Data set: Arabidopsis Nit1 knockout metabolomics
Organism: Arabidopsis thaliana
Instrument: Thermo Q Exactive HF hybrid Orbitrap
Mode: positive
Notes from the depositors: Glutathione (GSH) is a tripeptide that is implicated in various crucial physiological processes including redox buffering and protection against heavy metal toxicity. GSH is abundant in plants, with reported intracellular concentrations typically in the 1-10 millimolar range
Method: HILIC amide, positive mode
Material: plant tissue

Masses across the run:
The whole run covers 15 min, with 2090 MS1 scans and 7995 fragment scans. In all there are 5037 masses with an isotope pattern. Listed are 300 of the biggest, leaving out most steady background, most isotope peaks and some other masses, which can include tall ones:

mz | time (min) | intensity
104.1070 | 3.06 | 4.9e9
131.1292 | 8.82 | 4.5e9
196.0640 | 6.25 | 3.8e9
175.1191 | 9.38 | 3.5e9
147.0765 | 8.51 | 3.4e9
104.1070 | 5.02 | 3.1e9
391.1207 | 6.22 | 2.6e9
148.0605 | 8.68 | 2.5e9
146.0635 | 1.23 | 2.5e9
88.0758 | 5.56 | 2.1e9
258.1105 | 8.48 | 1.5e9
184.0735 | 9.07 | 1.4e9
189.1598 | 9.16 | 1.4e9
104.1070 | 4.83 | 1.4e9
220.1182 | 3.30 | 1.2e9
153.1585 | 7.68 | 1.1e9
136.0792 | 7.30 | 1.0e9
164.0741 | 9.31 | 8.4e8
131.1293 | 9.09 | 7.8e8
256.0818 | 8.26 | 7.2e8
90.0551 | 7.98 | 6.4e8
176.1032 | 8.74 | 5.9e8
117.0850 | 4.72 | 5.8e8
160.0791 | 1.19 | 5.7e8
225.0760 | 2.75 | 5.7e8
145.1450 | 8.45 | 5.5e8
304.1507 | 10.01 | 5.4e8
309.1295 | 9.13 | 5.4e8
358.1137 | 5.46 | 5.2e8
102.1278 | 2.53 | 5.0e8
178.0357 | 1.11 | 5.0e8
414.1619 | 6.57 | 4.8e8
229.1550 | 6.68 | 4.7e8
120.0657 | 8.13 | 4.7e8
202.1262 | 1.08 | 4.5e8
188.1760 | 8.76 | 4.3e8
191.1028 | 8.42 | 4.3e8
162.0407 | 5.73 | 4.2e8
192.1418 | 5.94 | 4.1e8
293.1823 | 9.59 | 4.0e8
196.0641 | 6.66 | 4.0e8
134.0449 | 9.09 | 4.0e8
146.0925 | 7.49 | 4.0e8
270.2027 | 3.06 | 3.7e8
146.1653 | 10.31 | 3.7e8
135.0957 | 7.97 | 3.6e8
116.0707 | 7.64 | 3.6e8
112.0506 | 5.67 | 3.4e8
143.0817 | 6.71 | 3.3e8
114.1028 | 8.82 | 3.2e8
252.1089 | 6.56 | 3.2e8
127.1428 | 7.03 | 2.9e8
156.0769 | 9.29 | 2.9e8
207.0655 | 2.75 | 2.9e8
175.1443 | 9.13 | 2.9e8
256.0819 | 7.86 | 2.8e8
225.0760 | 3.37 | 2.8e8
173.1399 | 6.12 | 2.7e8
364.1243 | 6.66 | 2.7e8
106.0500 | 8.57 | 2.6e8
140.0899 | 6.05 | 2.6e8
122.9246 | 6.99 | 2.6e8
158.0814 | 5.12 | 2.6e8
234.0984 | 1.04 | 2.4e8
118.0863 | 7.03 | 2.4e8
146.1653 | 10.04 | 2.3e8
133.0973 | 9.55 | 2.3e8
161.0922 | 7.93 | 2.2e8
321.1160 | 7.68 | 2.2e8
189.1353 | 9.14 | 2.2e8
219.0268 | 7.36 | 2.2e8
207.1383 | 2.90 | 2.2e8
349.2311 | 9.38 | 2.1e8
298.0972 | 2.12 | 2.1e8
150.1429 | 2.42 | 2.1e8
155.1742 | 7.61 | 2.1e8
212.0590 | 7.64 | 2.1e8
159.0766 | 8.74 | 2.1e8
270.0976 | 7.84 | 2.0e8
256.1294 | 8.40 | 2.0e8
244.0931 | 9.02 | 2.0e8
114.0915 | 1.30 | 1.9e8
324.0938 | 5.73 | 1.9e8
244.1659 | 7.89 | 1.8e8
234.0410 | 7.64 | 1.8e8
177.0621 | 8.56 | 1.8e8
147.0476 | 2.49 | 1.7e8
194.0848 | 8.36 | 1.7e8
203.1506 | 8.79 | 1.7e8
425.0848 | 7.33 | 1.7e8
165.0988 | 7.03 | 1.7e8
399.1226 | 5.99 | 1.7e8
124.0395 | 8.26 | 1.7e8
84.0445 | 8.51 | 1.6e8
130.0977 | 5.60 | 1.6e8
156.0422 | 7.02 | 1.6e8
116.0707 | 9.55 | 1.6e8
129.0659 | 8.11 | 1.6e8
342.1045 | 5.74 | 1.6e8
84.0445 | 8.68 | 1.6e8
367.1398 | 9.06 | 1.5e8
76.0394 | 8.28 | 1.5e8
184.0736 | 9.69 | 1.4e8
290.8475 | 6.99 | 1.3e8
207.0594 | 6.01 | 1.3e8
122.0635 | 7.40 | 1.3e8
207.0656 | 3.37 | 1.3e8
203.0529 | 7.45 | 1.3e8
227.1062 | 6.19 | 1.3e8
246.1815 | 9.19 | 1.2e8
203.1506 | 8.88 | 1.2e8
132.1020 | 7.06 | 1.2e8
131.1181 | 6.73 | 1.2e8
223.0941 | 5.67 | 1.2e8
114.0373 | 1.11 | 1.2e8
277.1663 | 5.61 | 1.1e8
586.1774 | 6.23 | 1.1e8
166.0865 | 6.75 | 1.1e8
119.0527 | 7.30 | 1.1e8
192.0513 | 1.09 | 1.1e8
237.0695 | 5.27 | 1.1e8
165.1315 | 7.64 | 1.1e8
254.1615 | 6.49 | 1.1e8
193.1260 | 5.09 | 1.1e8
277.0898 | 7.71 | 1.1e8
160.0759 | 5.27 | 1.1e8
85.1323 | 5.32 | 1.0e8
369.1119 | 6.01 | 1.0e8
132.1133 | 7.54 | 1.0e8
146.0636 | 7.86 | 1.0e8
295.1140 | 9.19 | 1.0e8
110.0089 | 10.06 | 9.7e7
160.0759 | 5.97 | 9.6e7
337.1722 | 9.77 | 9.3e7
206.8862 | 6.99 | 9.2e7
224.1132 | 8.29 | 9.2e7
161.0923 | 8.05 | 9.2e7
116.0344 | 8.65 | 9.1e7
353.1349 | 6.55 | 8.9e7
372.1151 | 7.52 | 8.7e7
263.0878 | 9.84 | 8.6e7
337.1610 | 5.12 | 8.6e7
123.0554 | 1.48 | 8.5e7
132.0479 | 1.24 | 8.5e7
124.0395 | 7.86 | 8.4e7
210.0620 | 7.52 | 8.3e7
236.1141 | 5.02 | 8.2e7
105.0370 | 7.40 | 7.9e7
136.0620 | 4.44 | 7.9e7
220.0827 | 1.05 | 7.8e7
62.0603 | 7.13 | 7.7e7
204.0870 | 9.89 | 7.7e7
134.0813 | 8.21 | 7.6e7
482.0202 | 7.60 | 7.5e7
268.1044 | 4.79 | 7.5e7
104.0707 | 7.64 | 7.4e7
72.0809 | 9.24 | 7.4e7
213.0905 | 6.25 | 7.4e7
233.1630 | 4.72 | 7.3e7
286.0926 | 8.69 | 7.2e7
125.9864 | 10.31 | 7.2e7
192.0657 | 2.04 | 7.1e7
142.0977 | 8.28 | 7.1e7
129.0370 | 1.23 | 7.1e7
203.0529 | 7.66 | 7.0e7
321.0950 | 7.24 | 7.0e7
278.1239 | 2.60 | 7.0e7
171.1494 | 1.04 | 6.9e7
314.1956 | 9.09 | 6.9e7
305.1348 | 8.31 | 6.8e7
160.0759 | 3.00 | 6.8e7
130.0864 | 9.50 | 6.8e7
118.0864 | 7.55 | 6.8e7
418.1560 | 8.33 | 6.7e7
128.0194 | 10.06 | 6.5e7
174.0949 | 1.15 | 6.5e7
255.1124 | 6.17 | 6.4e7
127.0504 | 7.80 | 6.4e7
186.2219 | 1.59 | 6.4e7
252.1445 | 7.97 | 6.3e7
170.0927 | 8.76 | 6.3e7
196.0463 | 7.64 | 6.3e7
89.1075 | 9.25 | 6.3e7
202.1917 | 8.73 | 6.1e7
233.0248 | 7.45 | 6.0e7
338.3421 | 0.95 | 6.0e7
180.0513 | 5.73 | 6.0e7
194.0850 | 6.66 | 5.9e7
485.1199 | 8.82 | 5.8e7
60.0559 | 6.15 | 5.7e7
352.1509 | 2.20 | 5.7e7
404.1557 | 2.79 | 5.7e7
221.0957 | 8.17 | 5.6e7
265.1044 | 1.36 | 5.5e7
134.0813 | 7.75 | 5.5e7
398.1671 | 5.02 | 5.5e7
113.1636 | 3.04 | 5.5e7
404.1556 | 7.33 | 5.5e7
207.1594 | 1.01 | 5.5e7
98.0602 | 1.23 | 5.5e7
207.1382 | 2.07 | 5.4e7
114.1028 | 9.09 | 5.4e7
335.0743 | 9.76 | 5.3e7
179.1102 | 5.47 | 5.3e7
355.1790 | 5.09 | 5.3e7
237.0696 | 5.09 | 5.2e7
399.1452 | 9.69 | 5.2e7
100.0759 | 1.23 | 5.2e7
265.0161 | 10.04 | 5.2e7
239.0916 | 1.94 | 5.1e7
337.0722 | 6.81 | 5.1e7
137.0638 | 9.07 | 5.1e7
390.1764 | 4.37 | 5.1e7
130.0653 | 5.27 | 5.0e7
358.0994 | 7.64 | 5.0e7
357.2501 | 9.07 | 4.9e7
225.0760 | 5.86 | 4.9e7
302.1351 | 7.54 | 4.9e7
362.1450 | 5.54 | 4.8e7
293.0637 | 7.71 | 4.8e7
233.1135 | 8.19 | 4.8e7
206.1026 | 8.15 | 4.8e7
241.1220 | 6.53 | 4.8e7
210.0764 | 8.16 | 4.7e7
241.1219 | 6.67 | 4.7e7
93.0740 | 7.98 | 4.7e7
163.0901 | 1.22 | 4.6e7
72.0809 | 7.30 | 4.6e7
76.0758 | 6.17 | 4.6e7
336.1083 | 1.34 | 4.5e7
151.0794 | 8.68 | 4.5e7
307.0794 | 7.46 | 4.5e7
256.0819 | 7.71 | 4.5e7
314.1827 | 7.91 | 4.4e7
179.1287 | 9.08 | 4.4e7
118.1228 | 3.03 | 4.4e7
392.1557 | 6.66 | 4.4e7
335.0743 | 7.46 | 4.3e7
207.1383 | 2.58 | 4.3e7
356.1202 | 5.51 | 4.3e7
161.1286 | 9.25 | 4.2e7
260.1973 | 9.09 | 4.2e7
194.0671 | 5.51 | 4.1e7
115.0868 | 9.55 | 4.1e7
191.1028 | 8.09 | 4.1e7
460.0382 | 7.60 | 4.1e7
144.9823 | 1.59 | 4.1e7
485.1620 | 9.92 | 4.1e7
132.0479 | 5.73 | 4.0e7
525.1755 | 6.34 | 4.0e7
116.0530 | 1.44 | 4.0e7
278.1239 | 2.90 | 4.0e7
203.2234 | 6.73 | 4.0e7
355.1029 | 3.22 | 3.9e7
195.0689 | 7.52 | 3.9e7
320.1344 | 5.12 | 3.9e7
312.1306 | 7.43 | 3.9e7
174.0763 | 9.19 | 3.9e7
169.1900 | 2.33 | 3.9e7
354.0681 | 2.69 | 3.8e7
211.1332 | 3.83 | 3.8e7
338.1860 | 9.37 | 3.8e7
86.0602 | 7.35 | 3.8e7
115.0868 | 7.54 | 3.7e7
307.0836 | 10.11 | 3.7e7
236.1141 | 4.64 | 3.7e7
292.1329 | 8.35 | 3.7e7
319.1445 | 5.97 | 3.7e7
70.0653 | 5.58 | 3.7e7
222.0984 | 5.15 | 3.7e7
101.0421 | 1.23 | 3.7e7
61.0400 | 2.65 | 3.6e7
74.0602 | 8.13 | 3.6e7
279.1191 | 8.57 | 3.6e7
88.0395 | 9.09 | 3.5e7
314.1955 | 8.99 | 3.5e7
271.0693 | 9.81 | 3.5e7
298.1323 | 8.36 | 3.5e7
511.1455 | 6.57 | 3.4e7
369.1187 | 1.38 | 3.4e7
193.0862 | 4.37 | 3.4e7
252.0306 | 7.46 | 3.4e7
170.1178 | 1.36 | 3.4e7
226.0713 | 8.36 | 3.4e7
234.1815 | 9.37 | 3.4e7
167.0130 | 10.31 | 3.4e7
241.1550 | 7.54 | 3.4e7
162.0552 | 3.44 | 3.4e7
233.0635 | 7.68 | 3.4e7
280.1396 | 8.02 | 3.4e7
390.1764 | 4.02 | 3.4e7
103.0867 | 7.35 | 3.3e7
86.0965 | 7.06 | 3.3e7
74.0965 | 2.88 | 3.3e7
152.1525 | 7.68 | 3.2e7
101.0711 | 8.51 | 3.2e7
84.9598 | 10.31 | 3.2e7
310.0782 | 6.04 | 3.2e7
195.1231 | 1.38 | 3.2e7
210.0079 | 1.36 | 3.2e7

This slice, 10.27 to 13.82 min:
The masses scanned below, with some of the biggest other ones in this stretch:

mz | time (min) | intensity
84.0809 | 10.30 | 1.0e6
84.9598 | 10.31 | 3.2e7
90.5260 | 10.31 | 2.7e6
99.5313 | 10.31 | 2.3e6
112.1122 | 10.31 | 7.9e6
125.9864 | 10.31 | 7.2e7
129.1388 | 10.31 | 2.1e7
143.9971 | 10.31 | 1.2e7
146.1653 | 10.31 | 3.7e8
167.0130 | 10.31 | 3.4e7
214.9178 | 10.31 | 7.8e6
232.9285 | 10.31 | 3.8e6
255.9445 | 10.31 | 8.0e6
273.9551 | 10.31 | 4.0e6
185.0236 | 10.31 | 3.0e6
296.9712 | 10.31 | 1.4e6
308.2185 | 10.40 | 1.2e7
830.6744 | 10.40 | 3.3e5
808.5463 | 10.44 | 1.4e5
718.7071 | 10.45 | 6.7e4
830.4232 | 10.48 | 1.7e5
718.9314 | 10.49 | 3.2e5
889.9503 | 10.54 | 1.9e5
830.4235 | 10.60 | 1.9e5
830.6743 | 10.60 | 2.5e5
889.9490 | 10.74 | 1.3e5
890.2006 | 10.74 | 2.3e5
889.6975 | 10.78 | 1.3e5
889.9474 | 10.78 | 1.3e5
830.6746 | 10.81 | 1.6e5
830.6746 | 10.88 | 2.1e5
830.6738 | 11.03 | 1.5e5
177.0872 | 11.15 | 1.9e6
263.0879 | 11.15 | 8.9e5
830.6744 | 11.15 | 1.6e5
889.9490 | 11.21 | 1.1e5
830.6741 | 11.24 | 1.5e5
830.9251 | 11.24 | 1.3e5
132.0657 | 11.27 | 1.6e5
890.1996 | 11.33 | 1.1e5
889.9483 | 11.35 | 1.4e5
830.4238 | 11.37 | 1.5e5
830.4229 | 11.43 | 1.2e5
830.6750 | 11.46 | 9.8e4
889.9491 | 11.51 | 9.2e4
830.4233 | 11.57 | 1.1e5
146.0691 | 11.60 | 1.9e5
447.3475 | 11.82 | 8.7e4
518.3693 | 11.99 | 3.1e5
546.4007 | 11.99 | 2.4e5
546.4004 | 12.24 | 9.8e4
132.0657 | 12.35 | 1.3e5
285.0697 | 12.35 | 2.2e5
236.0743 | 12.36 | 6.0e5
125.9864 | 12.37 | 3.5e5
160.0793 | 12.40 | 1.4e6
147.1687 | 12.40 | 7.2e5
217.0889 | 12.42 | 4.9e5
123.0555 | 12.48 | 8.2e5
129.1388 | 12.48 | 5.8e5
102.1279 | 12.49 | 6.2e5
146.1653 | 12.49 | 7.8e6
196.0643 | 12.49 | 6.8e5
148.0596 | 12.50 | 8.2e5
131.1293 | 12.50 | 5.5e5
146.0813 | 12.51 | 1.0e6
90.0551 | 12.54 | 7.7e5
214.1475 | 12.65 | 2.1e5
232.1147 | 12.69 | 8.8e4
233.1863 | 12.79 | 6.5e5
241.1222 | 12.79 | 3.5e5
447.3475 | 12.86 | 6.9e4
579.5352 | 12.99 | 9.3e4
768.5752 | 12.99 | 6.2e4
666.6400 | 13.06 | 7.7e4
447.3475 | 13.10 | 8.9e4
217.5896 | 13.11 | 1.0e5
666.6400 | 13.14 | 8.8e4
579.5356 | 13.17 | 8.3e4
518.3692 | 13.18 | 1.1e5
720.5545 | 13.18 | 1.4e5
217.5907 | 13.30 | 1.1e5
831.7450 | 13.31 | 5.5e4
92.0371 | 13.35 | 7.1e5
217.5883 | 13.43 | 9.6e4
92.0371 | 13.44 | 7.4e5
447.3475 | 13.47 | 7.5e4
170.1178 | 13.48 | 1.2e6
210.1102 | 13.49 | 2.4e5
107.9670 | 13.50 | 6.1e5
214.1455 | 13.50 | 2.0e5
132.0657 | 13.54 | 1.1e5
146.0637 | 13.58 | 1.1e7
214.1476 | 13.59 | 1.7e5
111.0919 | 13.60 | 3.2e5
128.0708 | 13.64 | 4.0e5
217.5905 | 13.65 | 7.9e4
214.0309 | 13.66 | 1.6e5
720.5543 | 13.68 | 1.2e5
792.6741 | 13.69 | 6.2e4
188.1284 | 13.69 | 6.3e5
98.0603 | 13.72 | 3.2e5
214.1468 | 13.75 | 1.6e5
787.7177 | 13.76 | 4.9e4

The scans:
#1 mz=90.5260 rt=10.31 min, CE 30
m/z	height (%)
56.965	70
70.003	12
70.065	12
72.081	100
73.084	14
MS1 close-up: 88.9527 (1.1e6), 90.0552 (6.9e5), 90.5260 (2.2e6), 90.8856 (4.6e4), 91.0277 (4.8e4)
Unassigned.

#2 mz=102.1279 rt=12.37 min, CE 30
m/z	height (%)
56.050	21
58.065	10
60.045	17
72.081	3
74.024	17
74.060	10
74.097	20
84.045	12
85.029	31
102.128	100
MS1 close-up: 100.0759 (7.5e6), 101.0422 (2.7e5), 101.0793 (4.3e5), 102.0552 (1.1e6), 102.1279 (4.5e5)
Ion C6H16N+, likely [M+H]+ of C6H15N; structure open. The spectrum may be mixed.

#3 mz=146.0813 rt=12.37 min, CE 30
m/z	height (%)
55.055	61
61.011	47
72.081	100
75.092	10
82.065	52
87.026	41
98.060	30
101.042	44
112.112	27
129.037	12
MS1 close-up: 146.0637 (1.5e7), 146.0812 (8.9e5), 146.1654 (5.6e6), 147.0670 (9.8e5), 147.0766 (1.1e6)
Ion C6H12NO3+, likely [M+H]+ of C6H11NO3; structure open. (p = 0.88) The spectrum may be mixed.
Structure candidates for C6H11NO3 [M+H]+, most likely first: 2-formamido-3-methylbutanoic acid, CC(C)C(NC=O)C(=O)O (0.07); 3-amino-4-methyl-2-oxopentanoic acid, CC(C)C(N)C(=O)C(=O)O (0.05); N-Isobutyrylglycine, CC(C)C(=O)NCC(=O)O (0.04); none of these (0.84)
Fragment ions: 98.060 C5H8NO+ (loss of CH4O2); 82.065 C5H8N+ (loss of CH2O2 + H2O); 72.081 C4H10N+ (loss of C2H2O3); 55.055 C4H7+ (loss of C2H5NO3)

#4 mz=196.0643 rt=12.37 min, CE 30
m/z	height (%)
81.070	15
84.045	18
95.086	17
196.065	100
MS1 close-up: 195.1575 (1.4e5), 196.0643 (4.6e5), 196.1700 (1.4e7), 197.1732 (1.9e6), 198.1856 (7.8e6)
[M+H]+ of C6H13NO4S, probably MES, O=S(=O)(O)CCN1CCOCC1. A better scan would help confirm this. (p = 0.88) The spectrum may be mixed.
Structure candidates for C6H13NO4S [M+H]+, most likely first: MES, O=S(=O)(O)CCN1CCOCC1 (0.88); none of these (0.12)
Fragment ions: 196.065 precursor; 84.045 C4H6NO+; 81.070 C6H9+

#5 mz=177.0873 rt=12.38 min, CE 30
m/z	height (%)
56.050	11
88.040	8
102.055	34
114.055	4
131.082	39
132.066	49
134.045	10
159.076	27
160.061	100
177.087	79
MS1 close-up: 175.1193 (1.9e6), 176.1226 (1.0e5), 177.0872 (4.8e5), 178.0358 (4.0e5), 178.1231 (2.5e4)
[M+H]+ of C6H12N2O4, probably 2-[2-aminoethyl(carboxymethyl)amino]acetic acid, NCCN(CC(=O)O)CC(=O)O. (p = 0.71).
Structure candidates for C6H12N2O4 [M+H]+, most likely first: 2-[2-aminoethyl(carboxymethyl)amino]acetic acid, NCCN(CC(=O)O)CC(=O)O (0.71); Ethylenediaminediacetic acid, O=C(O)CNCCNCC(=O)O (0.04); none of these (0.25)
Fragment ions: 177.087 precursor; 160.061 C6H10NO4+ (loss of NH3); 159.076 C6H11N2O3+ (loss of H2O); 134.045 C4H8NO4+ (loss of C2H5N); 132.066 C5H10NO3+ (loss of CH3NO); 131.082 C5H11N2O2+ (loss of CH2O2); 114.055 C5H8NO2+ (loss of CH5NO2); 102.055 C4H8NO2+ (loss of C2H5NO2); 88.040 C3H6NO2+ (loss of C3H7NO2); 56.050 C3H6N+ (loss of C3H7NO4)

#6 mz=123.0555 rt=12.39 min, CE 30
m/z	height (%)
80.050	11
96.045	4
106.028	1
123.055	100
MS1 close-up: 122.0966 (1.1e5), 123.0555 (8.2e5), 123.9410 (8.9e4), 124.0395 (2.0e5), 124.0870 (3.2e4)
[M+H]+ of C6H6N2O, probably Nicotinamide, NC(=O)c1cccnc1. (p = 0.75).
Structure candidates for C6H6N2O [M+H]+, most likely first: Nicotinamide, NC(=O)c1cccnc1 (0.75); none of these (0.25)
Fragment ions: 123.055 precursor; 106.028 C6H4NO+ (loss of NH3); 96.045 C5H6NO+ (loss of HCN); 80.050 C5H6N+ (loss of HNCO)

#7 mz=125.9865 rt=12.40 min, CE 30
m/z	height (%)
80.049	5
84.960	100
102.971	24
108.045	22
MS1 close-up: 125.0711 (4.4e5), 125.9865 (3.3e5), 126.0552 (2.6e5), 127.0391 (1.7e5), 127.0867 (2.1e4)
Reads as calcium adduct ion (CaC3H4NO2+). (p = 0.65)

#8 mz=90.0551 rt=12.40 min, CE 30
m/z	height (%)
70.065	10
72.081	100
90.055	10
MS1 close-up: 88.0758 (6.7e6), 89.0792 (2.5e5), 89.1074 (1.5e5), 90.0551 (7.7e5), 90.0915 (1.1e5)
Ion formula C3H8NO2+; adduct and structure open. Some main peaks are unassigned, so the spectrum may be mixed.

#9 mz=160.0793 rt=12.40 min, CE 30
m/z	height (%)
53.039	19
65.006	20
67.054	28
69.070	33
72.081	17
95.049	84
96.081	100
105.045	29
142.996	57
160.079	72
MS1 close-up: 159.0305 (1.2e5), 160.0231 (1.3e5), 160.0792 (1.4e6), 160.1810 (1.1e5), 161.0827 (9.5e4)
[M+H]+ of C7H13NOS; best candidate, uncertain: 6-methylsulfinylhexanenitrile, C[S+]([O-])CCCCCC#N. (p = 0.52).
Structure candidates for C7H13NOS [M+H]+, most likely first: 6-methylsulfinylhexanenitrile, C[S+]([O-])CCCCCC#N (0.52); 6-(methylthio)hexanenitrile oxide, CSCCCCCC#[N+][O-] (0.07); none of these (0.41)
Fragment ions: 160.079 precursor; 96.081 C6H10N+ (loss of CH4OS); 95.049 C6H7O+; 72.081 C4H10N+ (loss of C3H4OS); 69.070 C5H9+ (loss of C2H5NOS); 67.054 C5H7+ (loss of C2H7NOS); 65.006 CH5OS+ (loss of C6H9N); 53.039 C4H5+ (loss of C3H9NOS)

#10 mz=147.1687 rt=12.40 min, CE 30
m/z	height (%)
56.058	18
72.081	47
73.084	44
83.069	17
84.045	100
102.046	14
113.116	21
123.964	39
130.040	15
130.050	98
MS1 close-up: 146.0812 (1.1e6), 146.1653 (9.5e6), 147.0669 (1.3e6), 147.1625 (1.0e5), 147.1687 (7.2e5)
Ion formula C7H20N3+; adduct and structure open. What was isolated is the M+1 isotope of that ion. The spectrum may be mixed.

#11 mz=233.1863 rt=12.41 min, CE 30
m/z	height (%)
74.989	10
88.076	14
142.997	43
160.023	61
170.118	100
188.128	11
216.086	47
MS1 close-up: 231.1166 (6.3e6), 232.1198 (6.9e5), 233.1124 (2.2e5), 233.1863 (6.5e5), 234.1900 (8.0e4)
Tentative composition C11H25N2O3+. Some main peaks are unassigned, so the spectrum may be mixed.

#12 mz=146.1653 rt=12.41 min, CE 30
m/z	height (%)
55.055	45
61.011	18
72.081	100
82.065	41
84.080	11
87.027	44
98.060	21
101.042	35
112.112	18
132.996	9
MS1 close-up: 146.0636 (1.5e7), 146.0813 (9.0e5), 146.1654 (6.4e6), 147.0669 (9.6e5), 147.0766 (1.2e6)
[M+H]+ of C7H19N3; best candidate, uncertain: spermidine, NCCCCNCCCN. The spectrum may be mixed.

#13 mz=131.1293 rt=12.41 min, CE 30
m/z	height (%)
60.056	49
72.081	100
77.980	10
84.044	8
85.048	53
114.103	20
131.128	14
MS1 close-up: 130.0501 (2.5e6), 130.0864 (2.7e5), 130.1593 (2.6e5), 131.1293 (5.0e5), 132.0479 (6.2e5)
[M+H]+ of C5H14N4; best candidate, uncertain: Agmatine, N=C(N)NCCCCN. (p = 0.69).
Structure candidates for C5H14N4 [M+H]+, most likely first: Agmatine, N=C(N)NCCCCN (0.69); none of these (0.31)
Fragment ions: 131.128 precursor; 114.103 C5H12N3+ (loss of NH3); 72.081 C4H10N+ (loss of CH5N3)

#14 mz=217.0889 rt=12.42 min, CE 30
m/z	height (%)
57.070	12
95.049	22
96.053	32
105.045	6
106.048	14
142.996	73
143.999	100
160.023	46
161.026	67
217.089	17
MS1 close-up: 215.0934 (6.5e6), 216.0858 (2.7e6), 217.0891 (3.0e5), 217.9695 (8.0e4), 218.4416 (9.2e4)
Reads as magnesium adduct ion (MgC4H16N3O4Na+). (p = 0.55)

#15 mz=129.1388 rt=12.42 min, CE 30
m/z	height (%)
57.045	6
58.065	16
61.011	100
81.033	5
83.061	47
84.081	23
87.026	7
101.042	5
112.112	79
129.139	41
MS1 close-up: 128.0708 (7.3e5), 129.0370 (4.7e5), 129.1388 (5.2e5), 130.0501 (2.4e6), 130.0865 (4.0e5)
Ion formula C7H17N2+; adduct and structure open. A better scan would help confirm this. The spectrum may be mixed.

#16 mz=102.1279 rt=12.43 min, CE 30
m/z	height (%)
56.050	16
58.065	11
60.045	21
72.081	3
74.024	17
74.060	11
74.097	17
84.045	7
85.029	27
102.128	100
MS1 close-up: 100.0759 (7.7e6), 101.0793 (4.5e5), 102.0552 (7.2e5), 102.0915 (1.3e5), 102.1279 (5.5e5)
Ion formula C6H16N+; adduct and structure open. The spectrum may be mixed.

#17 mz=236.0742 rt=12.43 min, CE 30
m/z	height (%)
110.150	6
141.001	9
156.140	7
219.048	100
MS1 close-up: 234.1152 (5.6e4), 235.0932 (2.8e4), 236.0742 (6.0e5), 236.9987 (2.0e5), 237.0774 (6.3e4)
Tentative composition C12H14NO2S+. (p = 0.88).
Fragment ions: 219.048 C12H11O2S+ (loss of NH3); 141.001 C6H5O2S+ (loss of C6H9N)

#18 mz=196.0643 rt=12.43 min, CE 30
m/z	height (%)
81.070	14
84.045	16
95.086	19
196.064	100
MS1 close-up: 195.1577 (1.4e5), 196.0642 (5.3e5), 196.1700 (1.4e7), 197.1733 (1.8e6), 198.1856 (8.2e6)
Tentative composition C6H14NO4S+. A better scan would help confirm this. (p = 0.87) The spectrum may be mixed.
Fragment ions: 196.064 precursor; 84.045 C4H6NO+; 81.070 C6H9+

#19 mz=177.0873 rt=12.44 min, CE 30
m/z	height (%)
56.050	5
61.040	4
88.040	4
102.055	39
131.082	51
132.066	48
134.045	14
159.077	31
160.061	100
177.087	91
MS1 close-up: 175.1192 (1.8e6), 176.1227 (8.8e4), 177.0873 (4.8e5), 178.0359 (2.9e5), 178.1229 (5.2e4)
[M+H]+ of C6H12N2O4, probably 2-[2-aminoethyl(carboxymethyl)amino]acetic acid, NCCN(CC(=O)O)CC(=O)O. (p = 0.71).
Structure candidates for C6H12N2O4 [M+H]+, most likely first: 2-[2-aminoethyl(carboxymethyl)amino]acetic acid, NCCN(CC(=O)O)CC(=O)O (0.71); Ethylenediaminediacetic acid, O=C(O)CNCCNCC(=O)O (0.04); none of these (0.25)
Fragment ions: 177.087 precursor; 160.061 C6H10NO4+ (loss of NH3); 159.077 C6H11N2O3+ (loss of H2O); 134.045 C4H8NO4+ (loss of C2H5N); 132.066 C5H10NO3+ (loss of CH3NO); 131.082 C5H11N2O2+ (loss of CH2O2); 102.055 C4H8NO2+ (loss of C2H5NO2); 88.040 C3H6NO2+ (loss of C3H7NO2); 56.050 C3H6N+ (loss of C3H7NO4)

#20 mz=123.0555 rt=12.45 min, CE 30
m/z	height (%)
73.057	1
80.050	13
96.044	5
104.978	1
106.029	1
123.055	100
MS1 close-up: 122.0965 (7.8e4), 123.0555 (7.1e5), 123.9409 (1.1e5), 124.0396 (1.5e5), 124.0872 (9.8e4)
[M+H]+ of C6H6N2O, probably Nicotinamide, NC(=O)c1cccnc1. (p = 0.74).
Structure candidates for C6H6N2O [M+H]+, most likely first: Nicotinamide, NC(=O)c1cccnc1 (0.74); none of these (0.26)
Fragment ions: 123.055 precursor; 106.029 C6H4NO+ (loss of NH3); 96.044 C5H6NO+ (loss of HCN); 80.050 C5H6N+ (loss of HNCO)

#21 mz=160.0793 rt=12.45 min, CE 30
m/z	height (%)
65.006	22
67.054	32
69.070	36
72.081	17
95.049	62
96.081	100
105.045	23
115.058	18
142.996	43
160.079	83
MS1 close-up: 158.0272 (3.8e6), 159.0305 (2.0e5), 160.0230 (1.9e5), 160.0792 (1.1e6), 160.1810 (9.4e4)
[M+H]+ of C7H13NOS; best candidate, uncertain: 6-methylsulfinylhexanenitrile, C[S+]([O-])CCCCCC#N. (p = 0.51).
Structure candidates for C7H13NOS [M+H]+, most likely first: 6-methylsulfinylhexanenitrile, C[S+]([O-])CCCCCC#N (0.51); 6-(methylthio)hexanenitrile oxide, CSCCCCCC#[N+][O-] (0.07); none of these (0.42)
Fragment ions: 160.079 precursor; 115.058 C6H11S+ (loss of CH3NO); 96.081 C6H10N+ (loss of CH4OS); 95.049 C6H7O+; 72.081 C4H10N+ (loss of C3H4OS); 69.070 C5H9+ (loss of C2H5NOS); 67.054 C5H7+ (loss of C2H7NOS); 65.006 CH5OS+ (loss of C6H9N)

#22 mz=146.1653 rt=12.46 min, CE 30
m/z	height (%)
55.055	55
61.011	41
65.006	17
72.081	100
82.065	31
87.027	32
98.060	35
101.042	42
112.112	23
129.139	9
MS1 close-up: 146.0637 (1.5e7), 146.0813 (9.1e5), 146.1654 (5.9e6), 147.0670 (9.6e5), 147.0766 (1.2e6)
[M+H]+ of C7H19N3; best candidate, uncertain: spermidine, NCCCCNCCCN. Some main peaks are unassigned, so the spectrum may be mixed. The spectrum may be mixed.

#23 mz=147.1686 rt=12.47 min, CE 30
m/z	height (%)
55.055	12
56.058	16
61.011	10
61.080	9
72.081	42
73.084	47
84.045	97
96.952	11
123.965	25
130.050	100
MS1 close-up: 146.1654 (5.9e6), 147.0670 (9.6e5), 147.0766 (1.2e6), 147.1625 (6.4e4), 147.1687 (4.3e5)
Ion formula C7H20N3+; adduct and structure open. What was isolated is the M+1 isotope of that ion. The spectrum may be mixed.

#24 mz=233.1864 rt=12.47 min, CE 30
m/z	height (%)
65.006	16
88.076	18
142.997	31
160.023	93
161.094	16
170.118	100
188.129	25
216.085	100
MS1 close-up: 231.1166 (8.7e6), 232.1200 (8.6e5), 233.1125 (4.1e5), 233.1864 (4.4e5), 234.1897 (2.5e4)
Tentative composition C11H25N2O3+. Some main peaks are unassigned, so the spectrum may be mixed. The spectrum may be mixed.

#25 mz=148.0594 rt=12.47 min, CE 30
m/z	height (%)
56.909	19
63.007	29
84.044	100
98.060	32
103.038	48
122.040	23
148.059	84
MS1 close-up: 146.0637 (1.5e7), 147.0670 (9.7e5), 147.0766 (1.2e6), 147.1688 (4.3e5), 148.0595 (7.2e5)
Neutral losses: CH3NO to 103.038, CH2O2 + H2O to 84.044. By mass alone: 84.044 C4H6NO+. Possible markers: 84.044 (glutamate or glutamine fragment).

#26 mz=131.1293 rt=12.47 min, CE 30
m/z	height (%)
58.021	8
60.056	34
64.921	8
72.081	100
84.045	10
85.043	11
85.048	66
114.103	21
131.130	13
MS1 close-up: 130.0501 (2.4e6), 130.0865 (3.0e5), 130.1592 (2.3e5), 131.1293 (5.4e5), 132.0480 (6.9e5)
[M+H]+ of C5H14N4; best candidate, uncertain: Agmatine, N=C(N)NCCCCN. (p = 0.69).
Structure candidates for C5H14N4 [M+H]+, most likely first: Agmatine, N=C(N)NCCCCN (0.69); none of these (0.31)
Fragment ions: 131.130 precursor; 114.103 C5H12N3+ (loss of NH3); 72.081 C4H10N+ (loss of CH5N3)

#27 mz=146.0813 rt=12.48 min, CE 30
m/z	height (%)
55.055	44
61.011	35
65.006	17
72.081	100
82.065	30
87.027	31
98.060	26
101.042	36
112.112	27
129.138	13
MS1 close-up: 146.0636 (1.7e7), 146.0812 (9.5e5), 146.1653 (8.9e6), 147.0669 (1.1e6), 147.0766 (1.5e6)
Ion C6H12NO3+, likely [M+H]+ of C6H11NO3; structure open. (p = 0.88) The spectrum may be mixed.
Structure candidates for C6H11NO3 [M+H]+, most likely first: 2-formamido-3-methylbutanoic acid, CC(C)C(NC=O)C(=O)O (0.07); 3-amino-4-methyl-2-oxopentanoic acid, CC(C)C(N)C(=O)C(=O)O (0.05); N-Isobutyrylglycine, CC(C)C(=O)NCC(=O)O (0.04); none of these (0.84)
Fragment ions: 98.060 C5H8NO+ (loss of CH4O2); 82.065 C5H8N+ (loss of CH2O2 + H2O); 72.081 C4H10N+ (loss of C2H2O3); 55.055 C4H7+ (loss of C2H5NO3)

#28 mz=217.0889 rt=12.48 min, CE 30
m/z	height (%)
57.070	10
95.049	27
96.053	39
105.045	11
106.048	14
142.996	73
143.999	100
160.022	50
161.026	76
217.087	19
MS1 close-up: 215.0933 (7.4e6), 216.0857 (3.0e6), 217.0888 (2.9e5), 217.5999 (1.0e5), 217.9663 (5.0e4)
Reads as magnesium adduct ion (MgC4H16N3O4Na+). (p = 0.55)

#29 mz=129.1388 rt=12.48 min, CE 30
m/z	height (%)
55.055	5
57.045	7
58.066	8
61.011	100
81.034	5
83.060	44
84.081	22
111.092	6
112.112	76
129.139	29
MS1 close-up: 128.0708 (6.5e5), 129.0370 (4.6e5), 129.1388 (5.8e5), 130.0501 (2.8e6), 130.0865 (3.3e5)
Ion formula C7H17N2+; adduct and structure open. A better scan would help confirm this. The spectrum may be mixed.

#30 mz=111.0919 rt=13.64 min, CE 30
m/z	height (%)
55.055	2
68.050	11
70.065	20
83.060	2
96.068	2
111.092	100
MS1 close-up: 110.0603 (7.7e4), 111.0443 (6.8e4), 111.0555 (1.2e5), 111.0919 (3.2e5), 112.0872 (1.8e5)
Ion formula C6H11N2+; adduct and structure open. (p = 1.00).
Fragment ions: 111.092 precursor; 83.060 C4H7N2+ (loss of C2H4); 70.065 C4H8N+ (loss of C2H3N); 68.050 C4H6N+ (loss of C2H5N); 55.055 C4H7+ (loss of C2H4N2)

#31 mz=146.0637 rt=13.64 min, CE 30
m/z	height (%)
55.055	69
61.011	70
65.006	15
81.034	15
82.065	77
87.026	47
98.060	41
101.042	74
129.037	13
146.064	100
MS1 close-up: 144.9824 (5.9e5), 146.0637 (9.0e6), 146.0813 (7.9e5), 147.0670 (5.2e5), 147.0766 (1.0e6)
Ion formula C6H12NOS+; adduct and structure open. (p = 1.00).
Fragment ions: 146.064 precursor; 129.037 C6H9OS+ (loss of NH3); 101.042 C5H9S+ (loss of CH3NO); 98.060 C5H8NO+ (loss of CH4S); 87.026 C4H7S+ (loss of C2H5NO); 82.065 C5H8N+ (loss of CH4OS); 81.034 C5H5O+; 65.006 CH5OS+ (loss of C5H7N); 61.011 C2H5S+ (loss of C4H7NO); 55.055 C4H7+ (loss of C2H5NOS)

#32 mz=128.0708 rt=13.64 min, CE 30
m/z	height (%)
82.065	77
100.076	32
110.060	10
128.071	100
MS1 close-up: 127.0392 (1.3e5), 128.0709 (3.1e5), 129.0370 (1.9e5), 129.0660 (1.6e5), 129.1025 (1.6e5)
Ion formula C6H10NO2+; adduct and structure open. (p = 0.99).
Fragment ions: 128.071 precursor; 110.060 C6H8NO+ (loss of H2O); 100.076 C5H10NO+ (loss of CO); 82.065 C5H8N+ (loss of CH2O2)

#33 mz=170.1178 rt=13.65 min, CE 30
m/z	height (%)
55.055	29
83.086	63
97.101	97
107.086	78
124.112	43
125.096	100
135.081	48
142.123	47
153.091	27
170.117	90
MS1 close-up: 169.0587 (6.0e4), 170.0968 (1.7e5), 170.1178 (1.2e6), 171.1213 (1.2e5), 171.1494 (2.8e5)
Ion formula C9H16NO2+; adduct and structure open. (p = 1.00).
Fragment ions: 170.117 precursor; 153.091 C9H13O2+ (loss of NH3); 142.123 C8H16NO+ (loss of CO); 135.081 C9H11O+ (loss of H2O + NH3); 125.096 C8H13O+ (loss of CH3NO); 124.112 C8H14N+ (loss of CH2O2); 107.086 C8H11+ (loss of CH5NO2); 97.101 C7H13+ (loss of C2H3NO2); 83.086 C6H11+ (loss of C3H5NO2); 55.055 C4H7+ (loss of C5H9NO2)

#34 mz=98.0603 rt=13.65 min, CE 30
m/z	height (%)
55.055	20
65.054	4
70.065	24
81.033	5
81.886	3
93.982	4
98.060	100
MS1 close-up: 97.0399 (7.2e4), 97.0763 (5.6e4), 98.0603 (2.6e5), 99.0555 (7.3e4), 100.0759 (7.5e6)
Ion formula C5H8NO+; adduct and structure open. Possibly formed in the source. (p = 1.00).
Fragment ions: 98.060 precursor; 81.033 C5H5O+ (loss of NH3); 70.065 C4H8N+ (loss of CO); 55.055 C4H7+ (loss of HNCO)

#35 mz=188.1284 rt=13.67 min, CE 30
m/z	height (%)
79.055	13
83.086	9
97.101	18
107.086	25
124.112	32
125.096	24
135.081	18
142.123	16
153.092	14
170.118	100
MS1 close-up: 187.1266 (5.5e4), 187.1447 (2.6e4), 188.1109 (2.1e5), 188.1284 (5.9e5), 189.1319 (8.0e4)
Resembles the [M+H]+ spectrum of Azelaic acid (O=C(O)CCCCCCCC(=O)O, m/z 189.1121); the precursor differs by +HN -O. That gives C9H17NO3 ([M+H]+). The scaffold is a hypothesis.
Fragment ions: 170.118 C9H16NO2+ (loss of H2O); 153.092 C9H13O2+ (loss of H2O + NH3); 142.123 C8H16NO+ (loss of CH2O2); 135.081 C9H11O+ (loss of 2 H2O + NH3); 125.096 C8H13O+ (loss of CH5NO2); 124.112 C8H14N+ (loss of CH2O2 + H2O); 107.086 C8H11+; 97.101 C7H13+ (loss of C2H5NO3); 83.086 C6H11+ (loss of C3H7NO3); 79.055 C6H7+

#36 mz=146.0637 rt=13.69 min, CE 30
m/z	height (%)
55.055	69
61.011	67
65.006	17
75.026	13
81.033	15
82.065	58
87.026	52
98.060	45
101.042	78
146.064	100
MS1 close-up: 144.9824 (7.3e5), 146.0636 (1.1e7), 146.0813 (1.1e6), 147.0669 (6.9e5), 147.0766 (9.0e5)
Ion formula C6H12NOS+; adduct and structure open. (p = 1.00).
Fragment ions: 146.064 precursor; 101.042 C5H9S+ (loss of CH3NO); 98.060 C5H8NO+ (loss of CH4S); 87.026 C4H7S+ (loss of C2H5NO); 82.065 C5H8N+ (loss of CH4OS); 81.033 C5H5O+; 75.026 C3H7S+ (loss of C3H5NO); 65.006 CH5OS+ (loss of C5H7N); 61.011 C2H5S+ (loss of C4H7NO); 55.055 C4H7+ (loss of C2H5NOS)

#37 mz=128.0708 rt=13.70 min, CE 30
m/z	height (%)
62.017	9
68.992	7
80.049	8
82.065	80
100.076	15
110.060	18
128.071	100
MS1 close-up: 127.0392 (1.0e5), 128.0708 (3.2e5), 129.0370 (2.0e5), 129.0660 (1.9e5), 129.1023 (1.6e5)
Ion formula C6H10NO2+; adduct and structure open. (p = 1.00).
Fragment ions: 128.071 precursor; 110.060 C6H8NO+ (loss of H2O); 100.076 C5H10NO+ (loss of CO); 82.065 C5H8N+ (loss of CH2O2); 80.049 C5H6N+ (loss of CH4O2)

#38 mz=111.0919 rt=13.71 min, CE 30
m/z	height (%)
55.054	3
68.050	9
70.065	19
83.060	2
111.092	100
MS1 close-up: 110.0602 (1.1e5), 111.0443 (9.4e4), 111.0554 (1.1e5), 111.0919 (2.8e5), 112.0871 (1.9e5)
Ion formula C6H11N2+; adduct and structure open. (p = 1.00).
Fragment ions: 111.092 precursor; 83.060 C4H7N2+ (loss of C2H4); 70.065 C4H8N+ (loss of C2H3N); 68.050 C4H6N+ (loss of C2H5N); 55.054 C4H7+ (loss of C2H4N2)

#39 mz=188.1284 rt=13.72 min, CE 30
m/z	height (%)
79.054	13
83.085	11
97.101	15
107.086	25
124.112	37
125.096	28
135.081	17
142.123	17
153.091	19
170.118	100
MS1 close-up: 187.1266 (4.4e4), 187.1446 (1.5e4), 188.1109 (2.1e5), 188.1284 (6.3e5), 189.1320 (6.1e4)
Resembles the [M+H]+ spectrum of Azelaic acid (O=C(O)CCCCCCCC(=O)O, m/z 189.1121); the precursor differs by +HN -O. So [M+H]+ of C9H17NO3. The link is tentative.
Fragment ions: 170.118 C9H16NO2+ (loss of H2O); 153.091 C9H13O2+ (loss of H2O + NH3); 142.123 C8H16NO+ (loss of CH2O2); 135.081 C9H11O+ (loss of 2 H2O + NH3); 125.096 C8H13O+ (loss of CH5NO2); 124.112 C8H14N+ (loss of CH2O2 + H2O); 107.086 C8H11+; 97.101 C7H13+ (loss of C2H5NO3); 83.085 C6H11+ (loss of C3H7NO3); 79.054 C6H7+

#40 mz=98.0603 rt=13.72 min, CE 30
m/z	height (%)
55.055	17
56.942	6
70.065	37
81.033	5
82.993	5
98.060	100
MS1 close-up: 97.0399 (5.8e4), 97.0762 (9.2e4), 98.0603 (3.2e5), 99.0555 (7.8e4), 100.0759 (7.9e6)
Ion formula C5H8NO+; adduct and structure open. Possibly formed in the source. (p = 1.00).
Fragment ions: 98.060 precursor; 81.033 C5H5O+ (loss of NH3); 70.065 C4H8N+ (loss of CO); 55.055 C4H7+ (loss of HNCO)

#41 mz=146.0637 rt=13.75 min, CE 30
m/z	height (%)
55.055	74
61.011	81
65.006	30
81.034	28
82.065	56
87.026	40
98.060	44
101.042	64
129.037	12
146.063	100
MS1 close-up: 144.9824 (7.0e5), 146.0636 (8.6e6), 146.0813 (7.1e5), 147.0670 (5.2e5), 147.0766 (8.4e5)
Ion formula C6H12NOS+; adduct and structure open. (p = 1.00).
Fragment ions: 146.063 precursor; 129.037 C6H9OS+ (loss of NH3); 101.042 C5H9S+ (loss of CH3NO); 98.060 C5H8NO+ (loss of CH4S); 87.026 C4H7S+ (loss of C2H5NO); 82.065 C5H8N+ (loss of CH4OS); 81.034 C5H5O+; 65.006 CH5OS+ (loss of C5H7N); 61.011 C2H5S+ (loss of C4H7NO); 55.055 C4H7+ (loss of C2H5NOS)

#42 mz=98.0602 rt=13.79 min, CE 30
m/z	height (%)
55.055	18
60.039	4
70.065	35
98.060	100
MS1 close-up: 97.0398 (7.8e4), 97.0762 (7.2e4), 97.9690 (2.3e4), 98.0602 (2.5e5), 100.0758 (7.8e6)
Ion formula C5H8NO+; adduct and structure open. Possibly formed in the source. (p = 0.99).
Fragment ions: 98.060 precursor; 70.065 C4H8N+ (loss of CO); 55.055 C4H7+ (loss of HNCO)

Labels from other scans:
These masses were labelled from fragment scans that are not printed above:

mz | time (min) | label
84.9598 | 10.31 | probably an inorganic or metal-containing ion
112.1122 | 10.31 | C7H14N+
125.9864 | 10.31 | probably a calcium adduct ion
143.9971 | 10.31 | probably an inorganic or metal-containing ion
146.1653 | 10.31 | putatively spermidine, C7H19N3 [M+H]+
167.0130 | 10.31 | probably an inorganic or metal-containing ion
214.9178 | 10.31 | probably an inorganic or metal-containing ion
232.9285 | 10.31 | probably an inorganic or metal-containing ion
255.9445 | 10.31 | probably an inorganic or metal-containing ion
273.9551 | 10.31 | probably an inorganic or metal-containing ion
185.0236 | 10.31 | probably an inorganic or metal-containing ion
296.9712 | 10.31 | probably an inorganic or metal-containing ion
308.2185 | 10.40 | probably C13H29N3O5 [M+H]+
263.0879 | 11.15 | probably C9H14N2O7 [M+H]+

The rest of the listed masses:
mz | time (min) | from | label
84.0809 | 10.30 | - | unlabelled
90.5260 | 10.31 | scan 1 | unlabelled
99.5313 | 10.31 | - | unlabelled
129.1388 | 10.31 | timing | probably [M+H-NH3]+ of the molecule that gives 146.1653 (putatively spermidine)
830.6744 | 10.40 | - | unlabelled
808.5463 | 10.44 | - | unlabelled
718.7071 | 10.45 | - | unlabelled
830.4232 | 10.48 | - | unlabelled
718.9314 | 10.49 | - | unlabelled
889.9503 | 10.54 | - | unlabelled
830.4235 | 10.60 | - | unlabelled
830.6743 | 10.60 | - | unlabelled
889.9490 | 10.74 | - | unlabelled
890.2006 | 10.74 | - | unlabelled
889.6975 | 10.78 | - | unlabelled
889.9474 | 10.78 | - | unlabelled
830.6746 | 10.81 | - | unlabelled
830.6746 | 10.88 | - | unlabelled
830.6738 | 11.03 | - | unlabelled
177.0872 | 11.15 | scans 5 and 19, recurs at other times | likely 2-[2-aminoethyl(carboxymethyl)amino]acetic acid, C6H12N2O4 [M+H]+, usually a lab contaminant (perhaps background, or a peak's tail)
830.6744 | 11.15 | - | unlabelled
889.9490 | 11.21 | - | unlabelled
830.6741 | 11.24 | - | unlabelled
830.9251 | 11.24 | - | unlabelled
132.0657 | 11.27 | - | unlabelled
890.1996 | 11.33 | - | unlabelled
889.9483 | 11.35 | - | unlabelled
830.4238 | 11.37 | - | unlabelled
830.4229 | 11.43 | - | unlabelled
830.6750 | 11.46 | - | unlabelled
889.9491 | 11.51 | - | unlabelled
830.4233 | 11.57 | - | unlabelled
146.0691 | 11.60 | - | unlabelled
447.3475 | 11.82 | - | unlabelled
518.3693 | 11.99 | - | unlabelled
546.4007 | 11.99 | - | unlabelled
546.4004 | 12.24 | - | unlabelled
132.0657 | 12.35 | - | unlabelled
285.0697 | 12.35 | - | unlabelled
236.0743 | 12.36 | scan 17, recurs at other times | tentatively C12H14NO2S+ (perhaps background, or a peak's tail)
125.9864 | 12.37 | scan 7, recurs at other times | probably a calcium adduct ion (perhaps background, or a peak's tail)
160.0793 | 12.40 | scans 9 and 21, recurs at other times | tentatively 6-methylsulfinylhexanenitrile, C7H13NOS [M+H]+ (perhaps background, or a peak's tail)
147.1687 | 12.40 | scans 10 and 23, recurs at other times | perhaps an isotope peak of C7H20N3+ (perhaps background, or a peak's tail)
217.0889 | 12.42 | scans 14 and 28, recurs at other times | probably a magnesium adduct ion (perhaps background, or a peak's tail)
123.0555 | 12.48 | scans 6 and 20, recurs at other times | likely Nicotinamide, C6H6N2O [M+H]+ (perhaps background, or a peak's tail)
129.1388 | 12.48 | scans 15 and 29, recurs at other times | probably C7H17N2+ (the spectrum may be mixed) (perhaps background, or a peak's tail)
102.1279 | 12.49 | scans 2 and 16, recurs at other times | probably C6H15N [M+H]+ (the spectrum may be mixed) (perhaps background, or a peak's tail)
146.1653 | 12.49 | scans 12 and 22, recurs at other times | tentatively spermidine, C7H19N3 [M+H]+ (the spectrum may be mixed) (perhaps background, or a peak's tail)
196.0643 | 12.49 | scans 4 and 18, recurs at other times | likely MES, C6H13NO4S [M+H]+ (the spectrum may be mixed), usually a lab contaminant (perhaps background, or a peak's tail)
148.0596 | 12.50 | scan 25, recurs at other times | unlabelled (perhaps background, or a peak's tail)
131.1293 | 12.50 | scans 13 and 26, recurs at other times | tentatively Agmatine, C5H14N4 [M+H]+ (perhaps background, or a peak's tail)
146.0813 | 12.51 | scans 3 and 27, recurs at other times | probably C6H11NO3 [M+H]+ (the spectrum may be mixed) (perhaps background, or a peak's tail)
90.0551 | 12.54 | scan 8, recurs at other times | probably C3H8NO2+ (the spectrum may be mixed) (perhaps background, or a peak's tail)
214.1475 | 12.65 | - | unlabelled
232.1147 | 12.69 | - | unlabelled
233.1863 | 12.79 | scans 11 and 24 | tentatively C11H25N2O3+ (the spectrum may be mixed)
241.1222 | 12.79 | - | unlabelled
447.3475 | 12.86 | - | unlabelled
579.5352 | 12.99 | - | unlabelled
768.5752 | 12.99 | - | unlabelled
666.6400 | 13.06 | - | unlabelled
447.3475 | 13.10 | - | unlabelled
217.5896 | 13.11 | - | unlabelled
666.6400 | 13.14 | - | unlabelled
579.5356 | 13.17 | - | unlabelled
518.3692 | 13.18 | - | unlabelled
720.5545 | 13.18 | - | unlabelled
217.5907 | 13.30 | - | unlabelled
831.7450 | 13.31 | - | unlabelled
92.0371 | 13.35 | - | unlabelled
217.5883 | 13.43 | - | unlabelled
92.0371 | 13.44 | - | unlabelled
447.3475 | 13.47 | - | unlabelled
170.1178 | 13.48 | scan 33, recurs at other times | C9H16NO2+ (perhaps background, or a peak's tail)
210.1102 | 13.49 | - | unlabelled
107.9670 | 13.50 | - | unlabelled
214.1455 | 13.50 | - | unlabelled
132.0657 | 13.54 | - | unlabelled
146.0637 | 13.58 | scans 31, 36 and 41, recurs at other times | C6H12NOS+ (perhaps background, or a peak's tail)
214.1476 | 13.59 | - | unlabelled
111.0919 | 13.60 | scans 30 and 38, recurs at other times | C6H11N2+ (perhaps background, or a peak's tail)
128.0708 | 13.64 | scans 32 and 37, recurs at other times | C6H10NO2+ (perhaps background, or a peak's tail)
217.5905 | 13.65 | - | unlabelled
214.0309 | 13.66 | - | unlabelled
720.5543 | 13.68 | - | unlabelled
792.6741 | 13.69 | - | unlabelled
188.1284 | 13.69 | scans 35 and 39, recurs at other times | probably C9H17NO3 [M+H]+ (perhaps background, or a peak's tail)
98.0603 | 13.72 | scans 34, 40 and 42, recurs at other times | C5H8NO+ (perhaps background, or a peak's tail)
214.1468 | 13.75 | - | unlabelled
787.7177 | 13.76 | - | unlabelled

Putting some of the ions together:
- At 10.31 min, 2 masses probably come from one molecule, putatively spermidine (C7H19N3): 146.1653 [M+H]+ and 129.1388 [M+H-NH3]+.